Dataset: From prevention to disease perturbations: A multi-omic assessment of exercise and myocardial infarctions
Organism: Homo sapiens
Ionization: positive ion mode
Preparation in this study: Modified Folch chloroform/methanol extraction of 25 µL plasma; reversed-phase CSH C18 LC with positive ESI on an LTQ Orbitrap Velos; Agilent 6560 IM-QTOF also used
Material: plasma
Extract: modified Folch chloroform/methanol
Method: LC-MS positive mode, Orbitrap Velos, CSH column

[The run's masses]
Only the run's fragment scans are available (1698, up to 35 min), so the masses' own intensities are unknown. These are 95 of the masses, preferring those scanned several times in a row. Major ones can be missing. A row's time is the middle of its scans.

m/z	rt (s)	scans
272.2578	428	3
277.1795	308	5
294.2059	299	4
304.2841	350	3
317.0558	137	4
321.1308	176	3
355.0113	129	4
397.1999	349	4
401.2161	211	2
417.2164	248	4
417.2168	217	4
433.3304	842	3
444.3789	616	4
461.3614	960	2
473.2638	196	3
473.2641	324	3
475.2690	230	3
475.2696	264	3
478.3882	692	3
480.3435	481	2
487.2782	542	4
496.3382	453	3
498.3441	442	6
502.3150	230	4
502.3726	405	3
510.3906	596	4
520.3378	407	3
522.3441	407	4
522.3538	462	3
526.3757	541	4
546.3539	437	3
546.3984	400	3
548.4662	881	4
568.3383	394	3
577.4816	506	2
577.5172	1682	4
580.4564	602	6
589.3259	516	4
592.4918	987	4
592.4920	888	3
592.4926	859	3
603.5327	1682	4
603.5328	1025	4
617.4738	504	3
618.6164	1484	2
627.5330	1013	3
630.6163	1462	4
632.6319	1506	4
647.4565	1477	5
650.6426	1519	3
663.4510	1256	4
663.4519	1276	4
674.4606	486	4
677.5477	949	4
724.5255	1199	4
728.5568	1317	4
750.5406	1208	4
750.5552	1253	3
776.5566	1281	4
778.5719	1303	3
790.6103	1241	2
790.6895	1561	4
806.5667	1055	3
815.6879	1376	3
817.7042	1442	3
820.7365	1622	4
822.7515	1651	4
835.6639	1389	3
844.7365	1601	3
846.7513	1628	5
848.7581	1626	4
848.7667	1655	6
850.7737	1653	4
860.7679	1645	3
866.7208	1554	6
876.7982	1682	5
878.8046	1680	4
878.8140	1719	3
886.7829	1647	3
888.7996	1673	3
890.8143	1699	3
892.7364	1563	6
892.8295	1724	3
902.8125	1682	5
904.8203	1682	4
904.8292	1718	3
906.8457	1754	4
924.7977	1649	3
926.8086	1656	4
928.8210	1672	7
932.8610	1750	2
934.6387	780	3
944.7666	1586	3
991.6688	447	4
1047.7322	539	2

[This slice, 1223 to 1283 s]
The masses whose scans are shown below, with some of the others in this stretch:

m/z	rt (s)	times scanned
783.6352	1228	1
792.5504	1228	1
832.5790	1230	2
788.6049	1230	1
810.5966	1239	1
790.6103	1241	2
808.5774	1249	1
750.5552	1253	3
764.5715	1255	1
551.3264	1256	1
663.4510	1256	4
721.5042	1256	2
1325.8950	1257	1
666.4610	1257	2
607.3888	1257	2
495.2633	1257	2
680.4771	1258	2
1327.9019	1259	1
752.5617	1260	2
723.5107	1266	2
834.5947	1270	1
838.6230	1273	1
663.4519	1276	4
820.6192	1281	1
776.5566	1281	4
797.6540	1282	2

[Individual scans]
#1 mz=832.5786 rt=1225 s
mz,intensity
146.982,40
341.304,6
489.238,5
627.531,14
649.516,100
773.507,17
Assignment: A weak lead: PC 38:4, C46H84NO8P, [M+Na]+. (p = 0.50).
Peak formulas, by exact mass: m/z 146.982 C2H5NaO4P+ | m/z 341.304 C21H41O3+ | m/z 489.238 C25H39NaO6P+ | m/z 627.531 C39H72NaO4+ | m/z 773.507 C43H75NaO8P+ (C3H9N lost)

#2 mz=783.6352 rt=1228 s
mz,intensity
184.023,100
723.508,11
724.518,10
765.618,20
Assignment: Ion formula C45H88N2O6P+; adduct and structure open. This scan alone may not settle the call.

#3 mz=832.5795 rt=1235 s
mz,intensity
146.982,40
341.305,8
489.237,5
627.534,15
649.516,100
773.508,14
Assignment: A weak lead: PC 38:4, C46H84NO8P, [M+Na]+. (p = 0.50).
Peak formulas, by exact mass: m/z 146.982 C2H5NaO4P+ | m/z 341.305 C21H41O3+ | m/z 489.237 C25H39NaO6P+ | m/z 773.508 C43H75NaO8P+ (C3H9N lost)

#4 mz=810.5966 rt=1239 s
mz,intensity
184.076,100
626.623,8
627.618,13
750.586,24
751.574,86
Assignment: Tentative composition C46H85NO8P+. This scan alone may not settle the call.

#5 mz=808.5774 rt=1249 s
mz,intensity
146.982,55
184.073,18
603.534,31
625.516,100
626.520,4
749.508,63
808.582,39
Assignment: Ion formula C44H84NNaO8P+; adduct and structure open. (p = 0.95). Class: Glycerophospholipids.
Peak formulas, by exact mass: m/z 146.982 C2H5NaO4P+ | m/z 749.508 C41H75NaO8P+ (C3H9N lost) | m/z 808.582 C44H84NNaO8P+ precursor

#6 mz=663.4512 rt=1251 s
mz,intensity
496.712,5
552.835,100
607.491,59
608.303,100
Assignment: Ion formula C42H64O4P+; adduct and structure open. This scan alone may not settle the call. Much of the strong signal is not assigned to this ion.

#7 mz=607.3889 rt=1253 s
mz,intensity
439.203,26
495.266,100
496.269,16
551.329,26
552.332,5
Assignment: Ion C38H56O4P+, likely [M+H]+ of C38H55O4P; structure open. (p = 0.85).
Candidates for C38H55O4P [M+H]+, with the chance of each: CC(C)(C)c1ccc(OP(=O)(Oc2ccc(C(C)(C)C)cc2C(C)(C)C)Oc2ccc(C(C)(C)C)cc2C(C)(C)C)cc1 (in silico) 0.20 | not listed 0.80
Peak formulas, by exact mass: m/z 439.203 C26H32O4P+ (C12H24 lost) | m/z 495.266 C30H40O4P+ (C8H16 lost) | m/z 551.329 C34H48O4P+ (C4H8 lost)

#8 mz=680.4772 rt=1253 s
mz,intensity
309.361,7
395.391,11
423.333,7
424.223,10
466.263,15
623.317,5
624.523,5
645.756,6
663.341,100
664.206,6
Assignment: Tentative composition C42H67NO4P+. Another ion of the same compound would help confirm this. Much of the strong signal is not assigned to this ion.

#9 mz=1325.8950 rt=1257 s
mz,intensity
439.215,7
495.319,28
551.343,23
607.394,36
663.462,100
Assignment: Tentative composition C84H127O8P2+. Another ion of the same compound would help confirm this. Much of the strong signal is not assigned to this ion.

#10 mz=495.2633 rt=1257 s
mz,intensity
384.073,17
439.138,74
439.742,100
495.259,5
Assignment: Ion formula C30H40O4P+; adduct and structure open. This scan alone may not settle the call. Much of the strong signal is not assigned to this ion.

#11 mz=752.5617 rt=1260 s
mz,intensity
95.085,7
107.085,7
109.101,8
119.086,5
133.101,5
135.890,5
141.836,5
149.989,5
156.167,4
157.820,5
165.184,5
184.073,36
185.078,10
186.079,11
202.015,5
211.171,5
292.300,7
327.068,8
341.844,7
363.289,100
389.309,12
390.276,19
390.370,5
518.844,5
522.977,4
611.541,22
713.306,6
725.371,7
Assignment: By mass alone: 133.101 C10H13+, 109.101 C8H13+, 107.085 C8H11+, 95.085 C7H11+.

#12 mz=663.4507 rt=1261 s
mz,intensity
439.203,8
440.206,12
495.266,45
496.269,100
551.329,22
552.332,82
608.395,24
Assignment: [M+H]+ of C42H63O4P, probably Tris(2,4-di-tert-butylphenyl)phosphate, CC(C)(C)c1ccc(OP(=O)(Oc2ccc(C(C)(C)C)cc2C(C)(C)C)Oc2ccc(C(C)(C)C)cc2C(C)(C)C)c(C(C)(C)C)c1.

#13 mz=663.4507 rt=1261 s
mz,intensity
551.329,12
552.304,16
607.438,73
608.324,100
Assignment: Ion formula C42H64O4P+; adduct and structure open. This scan alone may not settle the call. Much of the strong signal is not assigned to this ion.

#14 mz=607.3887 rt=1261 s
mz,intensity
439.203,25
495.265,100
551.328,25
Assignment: Ion C38H56O4P+, likely [M+H]+ of C38H55O4P; structure open. (p = 0.88).
Candidates for C38H55O4P [M+H]+, with the chance of each: CC(C)(C)c1ccc(OP(=O)(Oc2ccc(C(C)(C)C)cc2C(C)(C)C)Oc2ccc(C(C)(C)C)cc2C(C)(C)C)cc1 (in silico) 0.16 | (2-tert-butylphenyl) bis(2,4-ditert-butylphenyl) phosphate, CC(C)(C)c1ccc(OP(=O)(Oc2ccccc2C(C)(C)C)Oc2ccc(C(C)(C)C)cc2C(C)(C)C)c(C(C)(C)C)c1 0.04 | not listed 0.80
Peak formulas, by exact mass: m/z 439.203 C26H32O4P+ (C12H24 lost) | m/z 495.265 C30H40O4P+ (C8H16 lost) | m/z 551.328 C34H48O4P+ (C4H8 lost)

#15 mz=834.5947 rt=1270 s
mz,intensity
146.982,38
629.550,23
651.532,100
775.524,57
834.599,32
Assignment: Tentative composition C46H86NNaO8P+. (p = 0.59).
Peak formulas, by exact mass: m/z 146.982 C2H5NaO4P+ | m/z 629.550 C41H73O4+ | m/z 775.524 C43H77NaO8P+ (C3H9N lost) | m/z 834.599 C46H86NNaO8P+ precursor

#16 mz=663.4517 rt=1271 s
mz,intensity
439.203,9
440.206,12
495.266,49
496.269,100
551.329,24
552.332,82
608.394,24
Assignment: [M+H]+ of C42H63O4P, probably Tris(2,4-di-tert-butylphenyl)phosphate, CC(C)(C)c1ccc(OP(=O)(Oc2ccc(C(C)(C)C)cc2C(C)(C)C)Oc2ccc(C(C)(C)C)cc2C(C)(C)C)c(C(C)(C)C)c1.

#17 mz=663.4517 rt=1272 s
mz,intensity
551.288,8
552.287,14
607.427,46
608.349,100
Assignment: Ion formula C42H64O4P+; adduct and structure open. This scan alone may not settle the call. Much of the strong signal is not assigned to this ion.

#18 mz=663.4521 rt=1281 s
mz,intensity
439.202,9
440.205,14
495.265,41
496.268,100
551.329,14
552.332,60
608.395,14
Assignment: [M+H]+ of C42H63O4P, probably Tris(2,4-di-tert-butylphenyl)phosphate, CC(C)(C)c1ccc(OP(=O)(Oc2ccc(C(C)(C)C)cc2C(C)(C)C)Oc2ccc(C(C)(C)C)cc2C(C)(C)C)c(C(C)(C)C)c1.

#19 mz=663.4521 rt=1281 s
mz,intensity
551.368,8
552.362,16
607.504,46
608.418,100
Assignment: Ion formula C42H64O4P+; adduct and structure open. This scan alone may not settle the call.

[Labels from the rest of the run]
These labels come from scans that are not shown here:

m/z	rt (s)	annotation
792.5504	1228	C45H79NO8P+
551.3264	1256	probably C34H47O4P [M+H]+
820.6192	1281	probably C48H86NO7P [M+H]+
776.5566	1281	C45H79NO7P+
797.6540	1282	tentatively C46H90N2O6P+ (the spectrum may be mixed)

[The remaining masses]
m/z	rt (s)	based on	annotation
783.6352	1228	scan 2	probably C45H88N2O6P+
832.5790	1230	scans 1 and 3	tentatively PC 38:4, C46H84NO8P [M+Na]+
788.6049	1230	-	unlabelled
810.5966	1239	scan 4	tentatively C46H85NO8P+
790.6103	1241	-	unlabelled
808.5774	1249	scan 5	C44H84NNaO8P+
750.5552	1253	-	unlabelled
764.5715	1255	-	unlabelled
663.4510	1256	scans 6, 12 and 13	likely Tris(2,4-di-tert-butylphenyl)phosphate, C42H63O4P [M+H]+, usually a lab contaminant
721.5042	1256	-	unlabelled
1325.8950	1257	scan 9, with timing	probably [2M+H]+ of the molecule that gives 663.4510 (likely Tris(2,4-di-tert-butylphenyl)phosphate), usually a lab contaminant
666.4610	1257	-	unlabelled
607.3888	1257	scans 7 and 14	probably C38H55O4P [M+H]+
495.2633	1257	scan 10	probably C30H40O4P+ (the spectrum may be mixed)
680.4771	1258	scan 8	tentatively C42H67NO4P+ (the spectrum may be mixed)
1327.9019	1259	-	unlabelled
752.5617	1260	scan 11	unlabelled
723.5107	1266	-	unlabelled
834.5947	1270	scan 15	tentatively C46H86NNaO8P+
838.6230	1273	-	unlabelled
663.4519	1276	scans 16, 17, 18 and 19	likely Tris(2,4-di-tert-butylphenyl)phosphate, C42H63O4P [M+H]+, usually a lab contaminant

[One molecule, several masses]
- At 1256 s, 2 masses probably come from one molecule, likely Tris(2,4-di-tert-butylphenyl)phosphate (C42H63O4P), usually a lab contaminant: 663.4510 [M+H]+ and 1325.8950 [2M+H]+.